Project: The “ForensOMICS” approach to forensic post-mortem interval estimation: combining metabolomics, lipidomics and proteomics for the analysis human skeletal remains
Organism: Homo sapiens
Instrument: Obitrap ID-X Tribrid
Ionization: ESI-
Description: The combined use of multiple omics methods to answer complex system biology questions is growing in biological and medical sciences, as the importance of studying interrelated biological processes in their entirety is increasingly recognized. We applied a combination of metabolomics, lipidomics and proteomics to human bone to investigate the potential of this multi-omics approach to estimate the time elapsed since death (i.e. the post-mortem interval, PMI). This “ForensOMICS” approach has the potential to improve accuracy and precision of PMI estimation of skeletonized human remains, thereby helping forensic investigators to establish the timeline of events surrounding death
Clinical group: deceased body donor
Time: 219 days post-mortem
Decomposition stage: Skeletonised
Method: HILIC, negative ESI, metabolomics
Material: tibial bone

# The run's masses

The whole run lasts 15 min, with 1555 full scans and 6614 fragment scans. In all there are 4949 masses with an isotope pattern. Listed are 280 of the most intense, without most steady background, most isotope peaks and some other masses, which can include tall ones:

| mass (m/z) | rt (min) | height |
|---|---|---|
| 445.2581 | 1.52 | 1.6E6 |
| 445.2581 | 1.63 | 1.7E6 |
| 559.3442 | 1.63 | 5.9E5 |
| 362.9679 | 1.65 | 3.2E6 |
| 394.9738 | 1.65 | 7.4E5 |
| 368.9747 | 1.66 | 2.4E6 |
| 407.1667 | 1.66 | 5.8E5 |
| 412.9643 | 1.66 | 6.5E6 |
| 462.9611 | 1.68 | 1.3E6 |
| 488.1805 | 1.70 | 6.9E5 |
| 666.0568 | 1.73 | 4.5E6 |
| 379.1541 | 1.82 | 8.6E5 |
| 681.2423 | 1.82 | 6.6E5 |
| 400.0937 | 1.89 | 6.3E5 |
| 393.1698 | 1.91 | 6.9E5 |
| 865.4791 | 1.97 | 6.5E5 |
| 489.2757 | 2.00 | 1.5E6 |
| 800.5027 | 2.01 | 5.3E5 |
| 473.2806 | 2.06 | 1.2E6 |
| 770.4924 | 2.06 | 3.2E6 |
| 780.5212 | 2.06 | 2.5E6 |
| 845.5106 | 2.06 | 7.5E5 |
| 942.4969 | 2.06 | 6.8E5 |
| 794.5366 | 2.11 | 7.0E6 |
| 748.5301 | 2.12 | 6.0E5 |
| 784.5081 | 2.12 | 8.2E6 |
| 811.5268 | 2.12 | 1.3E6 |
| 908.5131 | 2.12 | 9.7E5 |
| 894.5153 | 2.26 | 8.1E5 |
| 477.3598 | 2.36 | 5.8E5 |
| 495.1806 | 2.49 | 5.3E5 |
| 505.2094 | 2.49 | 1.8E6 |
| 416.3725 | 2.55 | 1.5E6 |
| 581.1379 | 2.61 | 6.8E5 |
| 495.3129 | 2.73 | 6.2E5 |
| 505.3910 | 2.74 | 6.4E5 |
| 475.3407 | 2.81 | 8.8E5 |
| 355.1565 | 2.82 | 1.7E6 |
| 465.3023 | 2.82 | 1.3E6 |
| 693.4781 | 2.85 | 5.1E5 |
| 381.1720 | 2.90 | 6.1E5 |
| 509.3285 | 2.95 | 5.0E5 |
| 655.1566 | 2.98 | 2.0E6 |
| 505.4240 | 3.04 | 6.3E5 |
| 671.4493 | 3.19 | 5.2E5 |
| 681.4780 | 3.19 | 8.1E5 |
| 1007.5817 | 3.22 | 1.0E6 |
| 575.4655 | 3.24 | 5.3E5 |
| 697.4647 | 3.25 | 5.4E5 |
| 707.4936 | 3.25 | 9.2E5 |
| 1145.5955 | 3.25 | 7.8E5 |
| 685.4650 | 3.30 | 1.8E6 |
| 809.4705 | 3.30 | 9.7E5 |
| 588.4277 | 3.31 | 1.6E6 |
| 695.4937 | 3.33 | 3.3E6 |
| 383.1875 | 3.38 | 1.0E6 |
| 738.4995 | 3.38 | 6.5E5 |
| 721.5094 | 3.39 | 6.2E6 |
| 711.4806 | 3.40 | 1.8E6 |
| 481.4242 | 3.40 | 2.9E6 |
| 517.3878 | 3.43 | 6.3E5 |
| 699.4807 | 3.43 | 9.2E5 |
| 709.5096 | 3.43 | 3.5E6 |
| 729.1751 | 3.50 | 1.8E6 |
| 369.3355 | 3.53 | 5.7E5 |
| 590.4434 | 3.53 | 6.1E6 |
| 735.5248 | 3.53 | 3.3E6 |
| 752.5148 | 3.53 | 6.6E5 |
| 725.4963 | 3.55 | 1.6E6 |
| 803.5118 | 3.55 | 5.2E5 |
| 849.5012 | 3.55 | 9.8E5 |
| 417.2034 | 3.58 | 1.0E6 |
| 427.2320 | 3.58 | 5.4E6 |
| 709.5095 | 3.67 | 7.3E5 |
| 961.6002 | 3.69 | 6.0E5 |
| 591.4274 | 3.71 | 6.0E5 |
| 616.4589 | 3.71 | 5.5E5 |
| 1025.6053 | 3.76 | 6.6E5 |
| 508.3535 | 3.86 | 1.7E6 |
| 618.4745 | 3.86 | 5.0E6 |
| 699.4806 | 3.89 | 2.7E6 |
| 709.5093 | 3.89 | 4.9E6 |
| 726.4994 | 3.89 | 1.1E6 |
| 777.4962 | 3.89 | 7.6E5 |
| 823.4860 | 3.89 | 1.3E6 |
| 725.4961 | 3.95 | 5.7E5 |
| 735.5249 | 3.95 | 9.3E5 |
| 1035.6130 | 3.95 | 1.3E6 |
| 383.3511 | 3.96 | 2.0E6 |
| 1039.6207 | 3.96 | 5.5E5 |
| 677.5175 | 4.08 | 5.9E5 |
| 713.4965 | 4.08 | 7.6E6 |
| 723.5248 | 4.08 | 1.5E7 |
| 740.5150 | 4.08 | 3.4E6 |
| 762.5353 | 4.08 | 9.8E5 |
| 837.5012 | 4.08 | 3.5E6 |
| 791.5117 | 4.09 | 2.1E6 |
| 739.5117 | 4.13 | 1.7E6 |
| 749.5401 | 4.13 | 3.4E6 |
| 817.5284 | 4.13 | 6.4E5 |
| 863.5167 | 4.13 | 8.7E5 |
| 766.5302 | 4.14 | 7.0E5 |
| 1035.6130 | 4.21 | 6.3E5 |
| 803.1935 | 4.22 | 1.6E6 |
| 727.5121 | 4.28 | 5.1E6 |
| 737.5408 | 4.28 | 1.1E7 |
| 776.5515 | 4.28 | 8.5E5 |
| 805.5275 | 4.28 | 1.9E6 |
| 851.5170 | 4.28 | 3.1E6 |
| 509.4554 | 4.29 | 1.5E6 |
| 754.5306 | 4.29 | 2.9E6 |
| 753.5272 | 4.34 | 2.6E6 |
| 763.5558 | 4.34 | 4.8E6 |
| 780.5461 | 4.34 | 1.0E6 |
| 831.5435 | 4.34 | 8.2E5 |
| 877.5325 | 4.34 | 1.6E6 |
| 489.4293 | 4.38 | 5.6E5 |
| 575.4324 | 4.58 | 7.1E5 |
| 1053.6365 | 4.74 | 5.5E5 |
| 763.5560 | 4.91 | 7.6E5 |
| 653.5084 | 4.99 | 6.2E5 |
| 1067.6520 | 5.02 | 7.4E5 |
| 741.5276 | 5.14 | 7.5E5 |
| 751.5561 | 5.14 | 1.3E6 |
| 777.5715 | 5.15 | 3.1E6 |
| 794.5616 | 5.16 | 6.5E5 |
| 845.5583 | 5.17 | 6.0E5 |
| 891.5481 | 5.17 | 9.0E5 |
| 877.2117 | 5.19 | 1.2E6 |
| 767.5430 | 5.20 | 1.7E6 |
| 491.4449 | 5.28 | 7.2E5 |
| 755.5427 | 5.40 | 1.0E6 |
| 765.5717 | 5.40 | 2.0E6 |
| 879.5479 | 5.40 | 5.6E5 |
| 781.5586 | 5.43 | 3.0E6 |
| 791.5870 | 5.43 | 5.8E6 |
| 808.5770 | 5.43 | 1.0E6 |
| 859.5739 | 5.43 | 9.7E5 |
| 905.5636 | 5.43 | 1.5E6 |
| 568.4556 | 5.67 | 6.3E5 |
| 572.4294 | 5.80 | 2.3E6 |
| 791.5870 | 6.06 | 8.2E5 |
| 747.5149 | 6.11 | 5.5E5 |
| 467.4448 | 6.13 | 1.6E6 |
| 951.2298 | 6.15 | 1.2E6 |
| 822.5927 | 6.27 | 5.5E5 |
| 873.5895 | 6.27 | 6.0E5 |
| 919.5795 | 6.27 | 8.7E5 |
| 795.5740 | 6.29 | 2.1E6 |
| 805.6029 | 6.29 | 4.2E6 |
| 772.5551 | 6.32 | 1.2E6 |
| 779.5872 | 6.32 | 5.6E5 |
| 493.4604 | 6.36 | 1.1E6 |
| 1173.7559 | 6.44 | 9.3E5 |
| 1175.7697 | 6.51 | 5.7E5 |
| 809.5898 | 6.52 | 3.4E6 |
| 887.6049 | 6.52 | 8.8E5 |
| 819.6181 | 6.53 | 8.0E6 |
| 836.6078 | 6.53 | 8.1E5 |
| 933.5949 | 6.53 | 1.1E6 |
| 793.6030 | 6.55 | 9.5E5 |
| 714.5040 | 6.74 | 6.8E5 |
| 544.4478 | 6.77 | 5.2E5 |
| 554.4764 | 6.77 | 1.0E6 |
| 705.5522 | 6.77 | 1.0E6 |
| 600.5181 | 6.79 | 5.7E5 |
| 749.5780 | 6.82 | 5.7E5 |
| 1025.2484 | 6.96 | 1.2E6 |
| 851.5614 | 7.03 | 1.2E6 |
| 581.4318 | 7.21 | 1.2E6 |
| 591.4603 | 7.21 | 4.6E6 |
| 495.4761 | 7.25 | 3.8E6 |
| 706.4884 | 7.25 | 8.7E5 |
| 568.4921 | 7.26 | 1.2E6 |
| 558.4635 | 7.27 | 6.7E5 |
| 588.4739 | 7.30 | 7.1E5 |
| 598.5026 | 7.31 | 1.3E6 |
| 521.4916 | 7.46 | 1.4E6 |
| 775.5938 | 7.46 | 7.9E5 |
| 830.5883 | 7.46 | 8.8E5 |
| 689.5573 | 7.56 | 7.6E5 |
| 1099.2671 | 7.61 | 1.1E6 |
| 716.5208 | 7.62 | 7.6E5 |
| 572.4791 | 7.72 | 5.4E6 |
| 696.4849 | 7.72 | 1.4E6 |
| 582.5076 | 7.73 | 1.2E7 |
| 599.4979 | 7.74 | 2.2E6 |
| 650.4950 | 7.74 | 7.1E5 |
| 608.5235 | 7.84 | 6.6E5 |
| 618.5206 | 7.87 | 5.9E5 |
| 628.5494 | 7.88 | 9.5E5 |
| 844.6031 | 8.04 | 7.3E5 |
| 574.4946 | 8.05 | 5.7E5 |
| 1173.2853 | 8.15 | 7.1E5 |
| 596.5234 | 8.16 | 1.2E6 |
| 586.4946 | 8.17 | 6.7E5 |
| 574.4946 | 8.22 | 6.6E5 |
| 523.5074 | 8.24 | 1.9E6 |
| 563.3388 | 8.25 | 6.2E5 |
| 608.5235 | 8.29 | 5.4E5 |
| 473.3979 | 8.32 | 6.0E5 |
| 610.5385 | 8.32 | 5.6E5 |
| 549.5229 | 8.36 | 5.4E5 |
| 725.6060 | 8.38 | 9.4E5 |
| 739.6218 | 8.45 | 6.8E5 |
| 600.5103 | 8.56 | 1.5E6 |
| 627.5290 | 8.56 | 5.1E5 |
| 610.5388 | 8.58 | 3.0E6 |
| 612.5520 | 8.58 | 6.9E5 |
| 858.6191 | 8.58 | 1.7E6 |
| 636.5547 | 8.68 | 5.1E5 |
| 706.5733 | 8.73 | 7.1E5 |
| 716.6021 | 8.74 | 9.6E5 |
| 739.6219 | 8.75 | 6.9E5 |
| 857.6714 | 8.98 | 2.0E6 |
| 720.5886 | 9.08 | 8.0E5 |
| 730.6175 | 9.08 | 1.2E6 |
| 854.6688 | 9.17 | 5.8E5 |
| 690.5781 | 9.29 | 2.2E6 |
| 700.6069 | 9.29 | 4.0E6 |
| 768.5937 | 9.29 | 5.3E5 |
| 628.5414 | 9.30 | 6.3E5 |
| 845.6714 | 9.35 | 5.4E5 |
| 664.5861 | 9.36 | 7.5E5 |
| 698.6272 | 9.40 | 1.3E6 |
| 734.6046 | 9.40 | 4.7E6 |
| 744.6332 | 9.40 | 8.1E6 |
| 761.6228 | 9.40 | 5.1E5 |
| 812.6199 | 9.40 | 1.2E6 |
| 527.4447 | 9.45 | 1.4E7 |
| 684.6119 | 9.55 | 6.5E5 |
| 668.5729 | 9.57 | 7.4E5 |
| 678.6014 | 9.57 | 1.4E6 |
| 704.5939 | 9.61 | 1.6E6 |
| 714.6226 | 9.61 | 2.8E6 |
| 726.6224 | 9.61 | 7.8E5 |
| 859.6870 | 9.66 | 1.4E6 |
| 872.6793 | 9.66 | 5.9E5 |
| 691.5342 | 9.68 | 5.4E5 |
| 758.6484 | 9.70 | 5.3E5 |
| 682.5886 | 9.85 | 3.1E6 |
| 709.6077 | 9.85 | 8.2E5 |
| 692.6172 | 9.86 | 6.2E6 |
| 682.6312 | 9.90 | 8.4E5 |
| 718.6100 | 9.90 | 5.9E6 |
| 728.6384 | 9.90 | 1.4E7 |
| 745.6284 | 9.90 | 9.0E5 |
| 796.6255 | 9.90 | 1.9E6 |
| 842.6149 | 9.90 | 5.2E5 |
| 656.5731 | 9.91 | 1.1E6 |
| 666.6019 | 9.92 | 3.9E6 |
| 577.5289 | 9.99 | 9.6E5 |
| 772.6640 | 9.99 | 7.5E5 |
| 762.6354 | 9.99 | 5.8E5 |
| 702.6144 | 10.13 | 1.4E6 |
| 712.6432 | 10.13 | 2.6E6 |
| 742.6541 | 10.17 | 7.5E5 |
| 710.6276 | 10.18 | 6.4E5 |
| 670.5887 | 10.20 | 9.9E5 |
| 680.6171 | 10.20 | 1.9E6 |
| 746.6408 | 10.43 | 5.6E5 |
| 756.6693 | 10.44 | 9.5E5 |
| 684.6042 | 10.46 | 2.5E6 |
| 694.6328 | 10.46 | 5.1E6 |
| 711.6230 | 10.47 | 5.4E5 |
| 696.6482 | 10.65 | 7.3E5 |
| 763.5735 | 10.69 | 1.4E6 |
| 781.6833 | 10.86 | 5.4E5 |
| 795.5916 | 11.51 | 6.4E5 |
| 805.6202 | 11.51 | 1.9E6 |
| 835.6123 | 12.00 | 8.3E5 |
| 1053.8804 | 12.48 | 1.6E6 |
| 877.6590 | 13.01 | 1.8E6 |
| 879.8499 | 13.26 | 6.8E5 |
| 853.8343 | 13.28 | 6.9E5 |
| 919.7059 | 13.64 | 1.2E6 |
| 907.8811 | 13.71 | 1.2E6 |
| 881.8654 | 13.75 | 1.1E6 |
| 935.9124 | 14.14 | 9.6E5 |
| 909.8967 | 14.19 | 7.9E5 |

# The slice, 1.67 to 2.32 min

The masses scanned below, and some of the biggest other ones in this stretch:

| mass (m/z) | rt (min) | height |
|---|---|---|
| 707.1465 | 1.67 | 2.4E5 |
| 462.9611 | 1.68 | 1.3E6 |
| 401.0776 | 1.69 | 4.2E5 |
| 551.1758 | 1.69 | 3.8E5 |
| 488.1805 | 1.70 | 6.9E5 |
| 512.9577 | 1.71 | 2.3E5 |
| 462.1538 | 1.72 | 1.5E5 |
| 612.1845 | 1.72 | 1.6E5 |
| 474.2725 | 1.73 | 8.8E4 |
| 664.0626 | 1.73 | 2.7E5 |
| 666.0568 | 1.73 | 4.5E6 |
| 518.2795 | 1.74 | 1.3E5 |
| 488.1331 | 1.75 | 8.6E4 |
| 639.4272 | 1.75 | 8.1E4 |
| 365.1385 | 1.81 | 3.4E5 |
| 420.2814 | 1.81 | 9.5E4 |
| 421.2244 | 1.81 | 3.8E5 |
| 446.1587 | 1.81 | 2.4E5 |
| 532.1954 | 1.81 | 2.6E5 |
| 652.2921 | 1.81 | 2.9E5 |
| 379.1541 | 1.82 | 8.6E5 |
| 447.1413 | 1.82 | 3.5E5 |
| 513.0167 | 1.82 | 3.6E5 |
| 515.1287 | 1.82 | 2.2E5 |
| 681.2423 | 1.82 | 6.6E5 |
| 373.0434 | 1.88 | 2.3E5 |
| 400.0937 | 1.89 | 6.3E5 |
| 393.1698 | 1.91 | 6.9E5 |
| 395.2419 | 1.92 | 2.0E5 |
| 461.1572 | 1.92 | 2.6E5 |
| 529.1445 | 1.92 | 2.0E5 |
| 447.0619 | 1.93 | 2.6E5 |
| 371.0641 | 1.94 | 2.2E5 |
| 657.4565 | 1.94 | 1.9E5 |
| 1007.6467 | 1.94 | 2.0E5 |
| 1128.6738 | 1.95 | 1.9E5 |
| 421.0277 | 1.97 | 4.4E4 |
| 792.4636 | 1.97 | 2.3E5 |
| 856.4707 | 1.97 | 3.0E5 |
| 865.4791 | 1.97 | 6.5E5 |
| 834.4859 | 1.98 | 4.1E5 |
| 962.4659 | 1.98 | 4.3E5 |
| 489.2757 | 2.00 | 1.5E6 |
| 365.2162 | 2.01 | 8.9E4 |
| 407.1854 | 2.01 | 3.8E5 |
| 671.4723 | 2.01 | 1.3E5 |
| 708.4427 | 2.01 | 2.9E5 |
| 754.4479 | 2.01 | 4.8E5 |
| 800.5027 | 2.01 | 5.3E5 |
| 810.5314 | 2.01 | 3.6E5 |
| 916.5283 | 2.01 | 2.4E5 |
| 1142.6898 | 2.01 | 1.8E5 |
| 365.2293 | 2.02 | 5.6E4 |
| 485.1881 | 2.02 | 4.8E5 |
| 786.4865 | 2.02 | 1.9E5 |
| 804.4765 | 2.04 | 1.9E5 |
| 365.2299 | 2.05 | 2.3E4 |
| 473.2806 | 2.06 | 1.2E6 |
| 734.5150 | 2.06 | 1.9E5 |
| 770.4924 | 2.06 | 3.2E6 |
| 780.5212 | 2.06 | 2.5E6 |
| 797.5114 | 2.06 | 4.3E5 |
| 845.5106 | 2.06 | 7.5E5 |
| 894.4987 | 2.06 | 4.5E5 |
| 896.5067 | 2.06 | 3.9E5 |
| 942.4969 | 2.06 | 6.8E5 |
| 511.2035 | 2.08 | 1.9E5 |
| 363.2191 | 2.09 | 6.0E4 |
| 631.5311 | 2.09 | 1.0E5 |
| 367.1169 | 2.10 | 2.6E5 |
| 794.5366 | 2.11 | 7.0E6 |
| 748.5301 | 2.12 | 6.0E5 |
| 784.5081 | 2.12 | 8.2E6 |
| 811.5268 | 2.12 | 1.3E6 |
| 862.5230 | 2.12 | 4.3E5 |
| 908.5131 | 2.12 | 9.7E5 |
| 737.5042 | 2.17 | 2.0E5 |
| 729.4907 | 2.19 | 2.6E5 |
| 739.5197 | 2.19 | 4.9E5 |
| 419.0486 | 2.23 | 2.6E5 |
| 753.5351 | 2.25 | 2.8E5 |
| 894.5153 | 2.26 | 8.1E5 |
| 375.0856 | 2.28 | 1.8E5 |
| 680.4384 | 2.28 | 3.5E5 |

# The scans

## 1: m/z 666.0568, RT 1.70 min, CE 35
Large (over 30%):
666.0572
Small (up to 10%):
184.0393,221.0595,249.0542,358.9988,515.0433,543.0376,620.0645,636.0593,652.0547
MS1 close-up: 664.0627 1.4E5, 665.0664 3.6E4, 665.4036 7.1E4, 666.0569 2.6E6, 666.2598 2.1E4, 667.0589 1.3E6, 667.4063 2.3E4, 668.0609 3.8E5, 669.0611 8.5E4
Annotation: No confident match or formula.

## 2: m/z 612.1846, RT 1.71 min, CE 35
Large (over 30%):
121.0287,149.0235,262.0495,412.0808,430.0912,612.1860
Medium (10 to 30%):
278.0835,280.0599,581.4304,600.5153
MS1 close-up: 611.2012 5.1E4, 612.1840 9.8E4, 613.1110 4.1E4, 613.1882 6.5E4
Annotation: Ranked ion formulas (unconfirmed): C34H30NO10- 0.16.

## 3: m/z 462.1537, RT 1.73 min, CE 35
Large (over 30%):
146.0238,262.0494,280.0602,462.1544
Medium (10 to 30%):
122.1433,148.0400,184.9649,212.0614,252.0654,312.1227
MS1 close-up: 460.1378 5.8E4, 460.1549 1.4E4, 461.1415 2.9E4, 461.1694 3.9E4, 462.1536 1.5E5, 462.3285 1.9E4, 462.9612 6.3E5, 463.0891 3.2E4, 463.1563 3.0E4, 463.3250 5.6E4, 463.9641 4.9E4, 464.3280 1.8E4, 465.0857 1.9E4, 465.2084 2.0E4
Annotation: Peaks explained: 312.1227 C18H18NO4-, 280.0602 C16H10NO4-, 252.0654 C15H10NO3-. Ion C26H24NO7-, likely [M-H]- of C26H25NO7; structure open.

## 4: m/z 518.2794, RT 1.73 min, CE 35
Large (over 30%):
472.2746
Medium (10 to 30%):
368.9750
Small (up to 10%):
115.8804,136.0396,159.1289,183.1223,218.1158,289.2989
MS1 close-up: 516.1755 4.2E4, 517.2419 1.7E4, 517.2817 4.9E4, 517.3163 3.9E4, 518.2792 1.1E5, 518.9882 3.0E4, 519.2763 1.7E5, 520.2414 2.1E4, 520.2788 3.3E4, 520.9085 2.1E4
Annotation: Mass differences fit CH2O2 to 472.2746. Ion formula probably C22H40N5O9-. This ion alone may not settle the call.

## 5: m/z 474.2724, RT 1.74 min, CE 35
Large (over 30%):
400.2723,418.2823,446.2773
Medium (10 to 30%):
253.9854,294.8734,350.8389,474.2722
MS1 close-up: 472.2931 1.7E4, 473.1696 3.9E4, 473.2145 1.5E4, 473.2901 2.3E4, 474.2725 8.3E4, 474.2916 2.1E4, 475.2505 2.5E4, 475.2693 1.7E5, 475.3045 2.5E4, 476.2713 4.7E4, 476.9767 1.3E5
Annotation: Mass differences fit CO to 446.2773, C2H2O3 to 400.2723. Ranked ion formulas (unconfirmed): C23H40NO9- 0.18; C20H46NO7P2- 0.09.

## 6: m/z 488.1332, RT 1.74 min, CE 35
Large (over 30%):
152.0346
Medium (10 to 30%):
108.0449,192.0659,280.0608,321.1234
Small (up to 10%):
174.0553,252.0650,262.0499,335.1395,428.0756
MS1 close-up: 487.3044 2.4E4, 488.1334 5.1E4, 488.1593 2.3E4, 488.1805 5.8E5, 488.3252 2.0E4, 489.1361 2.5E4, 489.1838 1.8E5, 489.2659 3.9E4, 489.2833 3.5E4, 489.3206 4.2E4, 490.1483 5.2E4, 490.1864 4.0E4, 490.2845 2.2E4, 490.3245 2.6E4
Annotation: Ranked ion formulas (unconfirmed): C27H22NO8- 0.25. The spectrum may be mixed.

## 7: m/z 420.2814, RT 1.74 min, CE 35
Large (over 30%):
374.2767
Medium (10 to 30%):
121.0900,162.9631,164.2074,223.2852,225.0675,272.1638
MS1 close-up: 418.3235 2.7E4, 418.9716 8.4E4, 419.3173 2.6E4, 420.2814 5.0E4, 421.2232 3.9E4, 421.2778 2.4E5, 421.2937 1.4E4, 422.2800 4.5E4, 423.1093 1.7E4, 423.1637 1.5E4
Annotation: Mass differences fit CH2O2 to 374.2767.

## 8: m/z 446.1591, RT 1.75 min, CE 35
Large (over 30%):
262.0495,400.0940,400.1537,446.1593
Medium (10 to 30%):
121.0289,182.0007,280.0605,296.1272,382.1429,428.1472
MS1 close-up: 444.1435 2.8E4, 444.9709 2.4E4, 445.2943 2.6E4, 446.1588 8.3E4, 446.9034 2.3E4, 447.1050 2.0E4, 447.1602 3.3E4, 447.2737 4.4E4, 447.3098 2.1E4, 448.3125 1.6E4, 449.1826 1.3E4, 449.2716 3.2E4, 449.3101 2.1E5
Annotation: Mass differences fit H2O to 428.1472, CH2O2 to 400.1537, CH2O2 + H2O to 382.1429. Assigned ions: 428.1472 C26H22NO5-, 400.1537 C25H22NO4-, 296.1272 C18H18NO3-, 280.0605 C16H10NO4-. Ion formula probably C26H24NO6-.

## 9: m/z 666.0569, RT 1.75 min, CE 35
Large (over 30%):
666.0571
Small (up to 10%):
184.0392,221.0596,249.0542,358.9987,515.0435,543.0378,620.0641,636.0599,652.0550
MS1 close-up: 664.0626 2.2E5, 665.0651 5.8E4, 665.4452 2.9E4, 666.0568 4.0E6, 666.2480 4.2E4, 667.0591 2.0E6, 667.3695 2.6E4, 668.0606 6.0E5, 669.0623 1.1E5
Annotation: Not annotated.

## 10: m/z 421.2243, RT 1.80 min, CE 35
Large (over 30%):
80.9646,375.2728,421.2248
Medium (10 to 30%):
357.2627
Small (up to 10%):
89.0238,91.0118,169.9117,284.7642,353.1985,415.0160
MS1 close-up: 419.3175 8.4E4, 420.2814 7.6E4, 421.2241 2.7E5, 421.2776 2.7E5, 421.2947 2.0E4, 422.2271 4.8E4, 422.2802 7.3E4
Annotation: Fragments: 357.2627 C20H37O5-, 89.0238 C3H5O3-, 80.9646 HO3S-. Ion C20H37O7S-, likely [M-H]- of C20H38O7S; structure open. The spectrum may be mixed.
Ranked candidates for C20H38O7S [M-H]-:
- Docusate, CCCCC(CC)COC(=O)CC(C(=O)OCC(CC)CCCC)S(=O)(=O)O (0.26)
- 1,4-dioctoxy-1,4-dioxobutane-2-sulfonic acid, CCCCCCCCOC(=O)CC(C(=O)OCCCCCCCC)S(=O)(=O)O (0.10)
- 2,3-bis(2-ethylhexyl)-2-sulfobutanedioic acid, CCCCC(CC)CC(C(=O)O)C(CC(CC)CCCC)(C(=O)O)S(=O)(=O)O (0.08)
- none of these (0.56)

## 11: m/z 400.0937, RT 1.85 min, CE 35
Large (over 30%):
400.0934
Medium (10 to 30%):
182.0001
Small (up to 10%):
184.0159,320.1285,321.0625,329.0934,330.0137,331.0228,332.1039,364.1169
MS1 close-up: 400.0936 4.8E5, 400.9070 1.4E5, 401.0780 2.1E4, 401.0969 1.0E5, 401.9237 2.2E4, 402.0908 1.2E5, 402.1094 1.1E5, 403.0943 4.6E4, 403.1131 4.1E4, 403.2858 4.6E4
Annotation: Assigned ions: 364.1169 C21H18NO5-, 330.0137 C16H9ClNO5-, 329.0934 C19H18ClO3-, 320.1285 C20H18NO3-, 184.0159 C8H7ClNO2-, 182.0001 C8H5ClNO2-. Ion C21H19ClNO5-, likely [M-H]- of C21H20ClNO5; structure open.

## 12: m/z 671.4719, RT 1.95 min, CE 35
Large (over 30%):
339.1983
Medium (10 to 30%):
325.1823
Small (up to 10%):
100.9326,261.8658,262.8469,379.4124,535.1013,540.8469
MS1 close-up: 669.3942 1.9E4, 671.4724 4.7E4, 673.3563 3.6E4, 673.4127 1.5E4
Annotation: Ranked ion formulas (unconfirmed): C37H67O10- 0.22.

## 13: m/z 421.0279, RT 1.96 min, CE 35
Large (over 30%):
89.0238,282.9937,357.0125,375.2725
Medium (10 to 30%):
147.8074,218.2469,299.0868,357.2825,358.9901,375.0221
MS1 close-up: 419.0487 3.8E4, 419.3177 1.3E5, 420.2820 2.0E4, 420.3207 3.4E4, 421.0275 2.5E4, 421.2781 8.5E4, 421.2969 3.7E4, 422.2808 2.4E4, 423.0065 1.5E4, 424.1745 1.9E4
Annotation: Mass differences fit CH2O2 + H2O to 357.0125. Ranked ion formulas (unconfirmed): C15H9N4O11- 0.20. The spectrum may be mixed.

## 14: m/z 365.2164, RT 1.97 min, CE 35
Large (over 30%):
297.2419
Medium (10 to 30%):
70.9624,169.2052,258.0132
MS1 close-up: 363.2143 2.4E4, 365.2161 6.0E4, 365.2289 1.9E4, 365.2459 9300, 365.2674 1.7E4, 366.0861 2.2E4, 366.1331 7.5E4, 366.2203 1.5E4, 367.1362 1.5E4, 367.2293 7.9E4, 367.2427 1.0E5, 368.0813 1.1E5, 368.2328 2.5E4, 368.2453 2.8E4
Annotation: Ion formula probably C18H35O5S-. What was isolated is the M+2 isotope of that ion.

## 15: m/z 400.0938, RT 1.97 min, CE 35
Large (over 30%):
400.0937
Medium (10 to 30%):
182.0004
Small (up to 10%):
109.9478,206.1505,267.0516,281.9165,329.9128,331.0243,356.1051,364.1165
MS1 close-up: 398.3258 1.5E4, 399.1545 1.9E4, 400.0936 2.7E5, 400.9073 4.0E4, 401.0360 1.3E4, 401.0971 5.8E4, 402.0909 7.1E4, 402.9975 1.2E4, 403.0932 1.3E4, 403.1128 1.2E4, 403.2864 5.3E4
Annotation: Mass differences fit HCl to 364.1165, CO2 to 356.1051. Ion C21H19ClNO5-, likely [M-H]- of C21H20ClNO5; structure open. This scan alone may not settle the call.

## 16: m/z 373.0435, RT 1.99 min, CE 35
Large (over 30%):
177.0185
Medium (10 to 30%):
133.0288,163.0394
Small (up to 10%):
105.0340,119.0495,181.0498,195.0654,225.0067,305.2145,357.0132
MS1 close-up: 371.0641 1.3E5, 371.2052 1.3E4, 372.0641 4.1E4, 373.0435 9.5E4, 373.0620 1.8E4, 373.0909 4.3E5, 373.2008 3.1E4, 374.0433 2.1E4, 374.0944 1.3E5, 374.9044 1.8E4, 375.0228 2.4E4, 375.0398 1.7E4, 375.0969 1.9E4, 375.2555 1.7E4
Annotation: Ranked ion formulas (unconfirmed): C16H13N4O3S2- 0.32; C11H17O12S- 0.13. The spectrum may be mixed.

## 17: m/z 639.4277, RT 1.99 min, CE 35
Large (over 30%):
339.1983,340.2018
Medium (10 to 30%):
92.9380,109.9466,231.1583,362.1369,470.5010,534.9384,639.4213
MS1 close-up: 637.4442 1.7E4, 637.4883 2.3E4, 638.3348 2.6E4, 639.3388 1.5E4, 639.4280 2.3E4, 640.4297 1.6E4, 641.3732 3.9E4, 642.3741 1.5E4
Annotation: Ranked ion formulas (unconfirmed): C39H59O7- 0.22.

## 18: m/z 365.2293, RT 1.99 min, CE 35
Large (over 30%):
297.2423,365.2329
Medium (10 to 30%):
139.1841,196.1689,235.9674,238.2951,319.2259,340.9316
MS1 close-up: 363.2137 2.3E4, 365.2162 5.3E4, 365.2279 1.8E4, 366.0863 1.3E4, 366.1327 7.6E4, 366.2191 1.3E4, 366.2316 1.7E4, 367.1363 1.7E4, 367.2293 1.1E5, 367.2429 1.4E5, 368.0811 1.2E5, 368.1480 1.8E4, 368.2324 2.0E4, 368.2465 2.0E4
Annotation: Unassigned. The spectrum may be mixed.

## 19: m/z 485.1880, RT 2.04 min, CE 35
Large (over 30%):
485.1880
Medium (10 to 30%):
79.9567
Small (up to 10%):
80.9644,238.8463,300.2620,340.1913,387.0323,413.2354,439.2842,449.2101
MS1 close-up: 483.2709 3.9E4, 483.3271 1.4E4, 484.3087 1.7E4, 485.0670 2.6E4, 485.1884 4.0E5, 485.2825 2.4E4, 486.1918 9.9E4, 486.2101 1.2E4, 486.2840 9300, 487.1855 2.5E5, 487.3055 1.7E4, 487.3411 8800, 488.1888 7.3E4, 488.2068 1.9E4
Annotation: Mass differences fit HCl to 449.2101. Ranked ion formulas (unconfirmed): C23H34ClN2O5S- 0.10.

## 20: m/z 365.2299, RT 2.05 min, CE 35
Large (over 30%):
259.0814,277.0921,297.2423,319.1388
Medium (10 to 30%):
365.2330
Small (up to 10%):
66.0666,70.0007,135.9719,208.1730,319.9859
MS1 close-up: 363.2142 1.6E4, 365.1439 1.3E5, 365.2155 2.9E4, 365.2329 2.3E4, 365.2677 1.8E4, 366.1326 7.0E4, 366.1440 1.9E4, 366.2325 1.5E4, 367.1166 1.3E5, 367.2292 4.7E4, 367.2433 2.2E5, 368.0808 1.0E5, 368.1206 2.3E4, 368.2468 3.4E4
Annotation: Likely metal adduct ion. The spectrum may be mixed.

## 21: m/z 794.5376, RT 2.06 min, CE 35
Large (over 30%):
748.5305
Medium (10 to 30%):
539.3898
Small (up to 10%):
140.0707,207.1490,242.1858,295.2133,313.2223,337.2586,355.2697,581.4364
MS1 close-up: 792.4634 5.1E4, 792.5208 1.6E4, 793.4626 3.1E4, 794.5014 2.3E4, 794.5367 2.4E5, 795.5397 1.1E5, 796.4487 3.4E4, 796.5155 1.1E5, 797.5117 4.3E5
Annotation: The ion is C40H72N7O9-.

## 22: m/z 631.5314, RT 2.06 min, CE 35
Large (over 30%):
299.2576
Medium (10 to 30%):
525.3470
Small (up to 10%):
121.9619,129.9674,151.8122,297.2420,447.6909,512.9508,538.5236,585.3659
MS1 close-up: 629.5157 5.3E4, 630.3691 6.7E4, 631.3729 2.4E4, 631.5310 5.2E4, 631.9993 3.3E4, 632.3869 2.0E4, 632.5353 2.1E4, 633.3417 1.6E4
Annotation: Ranked ion formulas (unconfirmed): C40H71O5- 0.16. The spectrum may be mixed.

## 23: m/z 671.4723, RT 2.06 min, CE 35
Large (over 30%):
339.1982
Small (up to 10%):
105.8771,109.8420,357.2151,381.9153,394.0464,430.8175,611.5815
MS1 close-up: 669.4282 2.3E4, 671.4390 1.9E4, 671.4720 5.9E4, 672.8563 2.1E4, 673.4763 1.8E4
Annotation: Ranked ion formulas (unconfirmed): C37H67O10- 0.22.

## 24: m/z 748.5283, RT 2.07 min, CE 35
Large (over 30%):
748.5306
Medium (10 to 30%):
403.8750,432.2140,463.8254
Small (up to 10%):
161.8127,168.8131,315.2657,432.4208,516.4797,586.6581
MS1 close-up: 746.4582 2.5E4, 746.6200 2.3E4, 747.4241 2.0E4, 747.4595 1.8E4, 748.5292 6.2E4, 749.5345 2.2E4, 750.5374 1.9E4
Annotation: Elutes with scan 21, and together they fit one molecule, C39H71N7O7, as [M+HCOO]- there and [M-H]- here. So this ion is probably C39H70N7O7-.

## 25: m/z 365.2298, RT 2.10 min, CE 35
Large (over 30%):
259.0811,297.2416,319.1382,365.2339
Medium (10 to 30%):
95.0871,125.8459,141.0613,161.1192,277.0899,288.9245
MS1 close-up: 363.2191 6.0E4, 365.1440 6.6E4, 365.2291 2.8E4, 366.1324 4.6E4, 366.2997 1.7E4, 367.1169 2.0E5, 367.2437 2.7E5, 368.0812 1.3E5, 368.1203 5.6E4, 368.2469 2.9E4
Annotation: Likely metal adduct ion. The spectrum may be mixed.

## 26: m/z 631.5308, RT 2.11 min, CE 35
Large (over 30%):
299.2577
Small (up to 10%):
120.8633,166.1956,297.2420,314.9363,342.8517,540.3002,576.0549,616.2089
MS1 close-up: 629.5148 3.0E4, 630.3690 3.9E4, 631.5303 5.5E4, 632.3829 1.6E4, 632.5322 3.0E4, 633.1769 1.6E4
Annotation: Ranked ion formulas (unconfirmed): C40H71O5- 0.42.

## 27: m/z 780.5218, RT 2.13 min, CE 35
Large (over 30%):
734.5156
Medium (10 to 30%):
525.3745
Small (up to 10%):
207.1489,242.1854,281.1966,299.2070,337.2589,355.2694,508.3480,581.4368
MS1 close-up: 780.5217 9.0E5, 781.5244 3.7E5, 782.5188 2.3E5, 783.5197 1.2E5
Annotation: The ion is C39H70N7O9-.

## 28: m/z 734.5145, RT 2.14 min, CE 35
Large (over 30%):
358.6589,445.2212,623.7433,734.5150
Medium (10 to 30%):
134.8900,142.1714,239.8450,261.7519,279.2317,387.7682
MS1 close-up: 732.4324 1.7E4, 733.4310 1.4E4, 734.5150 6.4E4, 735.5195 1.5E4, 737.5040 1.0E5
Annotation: Comes out with scan 27, and the two masses fit one molecule, C38H69N7O7, as [M+HCOO]- there and [M-H]- here. That would make the ion C38H68N7O7-.

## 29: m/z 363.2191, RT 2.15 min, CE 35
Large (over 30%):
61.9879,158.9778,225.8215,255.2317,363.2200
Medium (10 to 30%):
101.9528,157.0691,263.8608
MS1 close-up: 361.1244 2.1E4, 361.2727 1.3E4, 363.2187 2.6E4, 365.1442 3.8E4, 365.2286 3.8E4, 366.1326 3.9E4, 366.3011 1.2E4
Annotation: Ion formula probably C18H35O5S-. This scan alone may not settle the call.

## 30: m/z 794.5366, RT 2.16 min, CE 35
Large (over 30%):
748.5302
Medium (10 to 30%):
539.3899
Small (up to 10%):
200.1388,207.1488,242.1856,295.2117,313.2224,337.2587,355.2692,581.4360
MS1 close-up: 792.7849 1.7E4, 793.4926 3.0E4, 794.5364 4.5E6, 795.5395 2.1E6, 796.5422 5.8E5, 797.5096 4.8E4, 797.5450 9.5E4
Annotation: The ion is C40H72N7O9-. Likely class: Carboxylic acids and derivatives.

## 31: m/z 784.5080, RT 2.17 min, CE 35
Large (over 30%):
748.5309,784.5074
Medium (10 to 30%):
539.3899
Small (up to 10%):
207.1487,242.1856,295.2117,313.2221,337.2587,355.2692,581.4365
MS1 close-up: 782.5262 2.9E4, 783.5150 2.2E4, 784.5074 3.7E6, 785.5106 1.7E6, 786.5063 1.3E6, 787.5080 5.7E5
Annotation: Appears at about the same time as scan 21, and together they fit one molecule, C39H71N7O7, as [M+HCOO]- there and [M+Cl]- here. That would make the ion C39H71ClN7O7-.

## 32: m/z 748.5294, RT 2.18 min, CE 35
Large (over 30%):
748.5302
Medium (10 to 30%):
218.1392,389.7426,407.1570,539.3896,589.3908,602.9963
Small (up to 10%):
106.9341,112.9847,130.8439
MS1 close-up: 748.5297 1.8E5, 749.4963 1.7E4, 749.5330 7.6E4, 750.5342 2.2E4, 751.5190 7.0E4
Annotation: Comes out with scan 31, and the two masses fit one molecule, C39H71N7O7, as [M+Cl]- there and [M-H]- here. So this ion is probably C39H70N7O7-.

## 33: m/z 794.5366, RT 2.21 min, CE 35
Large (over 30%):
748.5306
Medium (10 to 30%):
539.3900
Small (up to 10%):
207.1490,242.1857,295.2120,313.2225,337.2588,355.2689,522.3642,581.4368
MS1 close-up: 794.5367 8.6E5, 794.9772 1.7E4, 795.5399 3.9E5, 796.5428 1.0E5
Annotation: Comes out with scan 31, and together they fit one molecule, C39H71N7O7, as [M+Cl]- there and [M+HCOO]- here. The ion is then C40H72N7O9-.

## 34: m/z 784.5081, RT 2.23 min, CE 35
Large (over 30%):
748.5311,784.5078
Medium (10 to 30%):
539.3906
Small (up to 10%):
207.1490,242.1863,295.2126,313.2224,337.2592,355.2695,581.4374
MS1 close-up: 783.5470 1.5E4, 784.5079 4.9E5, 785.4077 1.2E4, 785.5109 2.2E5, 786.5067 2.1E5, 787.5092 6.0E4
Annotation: Appears at about the same time as scan 21, and the two masses fit one molecule, C39H71N7O7, as [M+HCOO]- there and [M+Cl]- here. That would make the ion C39H71ClN7O7-.

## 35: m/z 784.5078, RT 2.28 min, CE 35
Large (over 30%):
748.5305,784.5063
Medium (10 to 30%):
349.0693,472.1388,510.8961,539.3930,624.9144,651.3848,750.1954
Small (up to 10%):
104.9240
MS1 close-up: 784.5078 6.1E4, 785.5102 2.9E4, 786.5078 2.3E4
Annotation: This mass peaks at the same time as that of scan 21, and together they fit one molecule, C39H71N7O7, as [M+HCOO]- there and [M+Cl]- here. That would make the ion C39H71ClN7O7-.

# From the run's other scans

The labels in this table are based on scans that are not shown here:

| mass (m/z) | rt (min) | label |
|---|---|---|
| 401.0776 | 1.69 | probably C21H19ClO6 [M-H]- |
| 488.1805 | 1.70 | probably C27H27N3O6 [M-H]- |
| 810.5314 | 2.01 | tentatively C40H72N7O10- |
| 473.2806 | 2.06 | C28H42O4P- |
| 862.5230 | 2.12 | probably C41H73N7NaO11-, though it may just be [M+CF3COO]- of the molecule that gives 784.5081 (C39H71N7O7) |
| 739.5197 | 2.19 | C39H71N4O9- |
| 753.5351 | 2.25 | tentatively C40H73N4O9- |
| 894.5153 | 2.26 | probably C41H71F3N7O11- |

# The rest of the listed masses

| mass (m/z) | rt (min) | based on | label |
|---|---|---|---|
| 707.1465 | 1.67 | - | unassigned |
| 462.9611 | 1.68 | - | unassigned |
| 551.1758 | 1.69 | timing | probably [M+NO3]- of the molecule that gives 488.1805 (C27H27N3O6) |
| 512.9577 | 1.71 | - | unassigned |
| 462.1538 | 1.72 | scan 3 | probably C26H25NO7 [M-H]- |
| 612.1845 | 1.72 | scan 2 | unassigned |
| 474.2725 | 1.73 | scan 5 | unassigned |
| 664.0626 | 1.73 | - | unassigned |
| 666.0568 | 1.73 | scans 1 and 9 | unassigned |
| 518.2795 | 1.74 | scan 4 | tentatively C22H40N5O9- |
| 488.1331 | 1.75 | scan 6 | unassigned |
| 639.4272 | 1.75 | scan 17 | unassigned |
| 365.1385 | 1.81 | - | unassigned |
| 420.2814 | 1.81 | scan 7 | unassigned |
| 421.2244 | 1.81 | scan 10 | probably C20H38O7S [M-H]- (the spectrum may be mixed) |
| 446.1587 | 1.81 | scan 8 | tentatively C26H24NO6- |
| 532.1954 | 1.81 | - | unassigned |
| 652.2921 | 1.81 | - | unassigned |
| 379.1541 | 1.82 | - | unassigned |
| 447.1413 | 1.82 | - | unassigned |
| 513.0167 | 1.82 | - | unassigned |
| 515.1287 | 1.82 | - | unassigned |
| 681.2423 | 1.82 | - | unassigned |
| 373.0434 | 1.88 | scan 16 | unassigned |
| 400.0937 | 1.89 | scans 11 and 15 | probably C21H20ClNO5 [M-H]- |
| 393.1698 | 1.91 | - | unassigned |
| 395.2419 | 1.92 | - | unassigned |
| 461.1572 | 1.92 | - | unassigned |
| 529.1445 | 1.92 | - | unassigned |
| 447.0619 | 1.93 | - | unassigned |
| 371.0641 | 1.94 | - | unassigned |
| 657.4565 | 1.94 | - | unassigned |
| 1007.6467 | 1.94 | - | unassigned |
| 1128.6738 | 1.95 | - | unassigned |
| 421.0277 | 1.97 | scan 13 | unassigned |
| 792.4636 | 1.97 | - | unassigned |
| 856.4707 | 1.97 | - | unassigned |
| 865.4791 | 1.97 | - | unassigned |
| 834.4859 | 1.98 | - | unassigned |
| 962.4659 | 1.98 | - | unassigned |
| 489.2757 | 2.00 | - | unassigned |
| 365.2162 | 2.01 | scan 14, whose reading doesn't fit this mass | unassigned |
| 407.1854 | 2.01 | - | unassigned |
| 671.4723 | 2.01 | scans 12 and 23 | unassigned |
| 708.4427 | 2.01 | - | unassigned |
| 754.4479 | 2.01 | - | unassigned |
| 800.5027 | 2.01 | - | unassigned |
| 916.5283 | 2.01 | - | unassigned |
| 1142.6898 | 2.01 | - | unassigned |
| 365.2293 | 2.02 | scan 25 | probably a metal adduct ion |
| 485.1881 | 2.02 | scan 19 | unassigned |
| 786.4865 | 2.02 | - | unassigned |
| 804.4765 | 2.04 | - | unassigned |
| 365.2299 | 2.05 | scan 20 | probably a metal adduct ion |
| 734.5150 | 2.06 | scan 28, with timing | probably [M-H]- of the molecule that gives 780.5212 (C38H69N7O7) |
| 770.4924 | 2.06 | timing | probably [M+Cl]- of the molecule that gives 780.5212 (C38H69N7O7) |
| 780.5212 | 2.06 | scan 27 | C39H70N7O9-, which with 734.5150, 770.4924 and 797.5114 fits [M+HCOO]- of C38H69N7O7 |
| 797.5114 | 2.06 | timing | probably [M+NO3]- of the molecule that gives 780.5212 (C38H69N7O7) |
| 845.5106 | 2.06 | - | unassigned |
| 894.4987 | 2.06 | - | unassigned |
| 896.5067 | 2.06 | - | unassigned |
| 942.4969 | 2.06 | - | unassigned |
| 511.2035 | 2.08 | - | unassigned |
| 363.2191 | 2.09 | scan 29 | tentatively C18H35O5S- |
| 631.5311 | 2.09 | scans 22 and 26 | unassigned |
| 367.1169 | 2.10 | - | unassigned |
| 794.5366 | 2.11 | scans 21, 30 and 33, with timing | probably [M+HCOO]- of the molecule that gives 784.5081 (C39H71N7O7) |
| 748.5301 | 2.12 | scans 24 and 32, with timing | probably [M-H]- of the molecule that gives 784.5081 (C39H71N7O7) |
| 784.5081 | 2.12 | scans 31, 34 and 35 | probably C39H71N7O7 [M+Cl]- |
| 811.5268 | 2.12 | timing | probably [M+NO3]- of the molecule that gives 784.5081 (C39H71N7O7) |
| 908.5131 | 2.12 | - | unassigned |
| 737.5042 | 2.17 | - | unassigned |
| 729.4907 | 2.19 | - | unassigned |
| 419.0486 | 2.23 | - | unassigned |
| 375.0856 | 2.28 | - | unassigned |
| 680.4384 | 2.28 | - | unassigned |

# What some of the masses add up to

- At 1.70 min, 2 masses probably come from one molecule, C27H27N3O6: 488.1805 [M-H]- and 551.1758 [M+NO3]-.
- At 2.06 min, 4 masses probably come from one molecule, C38H69N7O7: 780.5212 [M+HCOO]-, 734.5150 [M-H]-, 770.4924 [M+Cl]- and 797.5114 [M+NO3]-.
- At 2.12 min, 4 masses probably come from one molecule, C39H71N7O7: 784.5081 [M+Cl]-, 748.5301 [M-H]-, 794.5366 [M+HCOO]- and 811.5268 [M+NO3]-.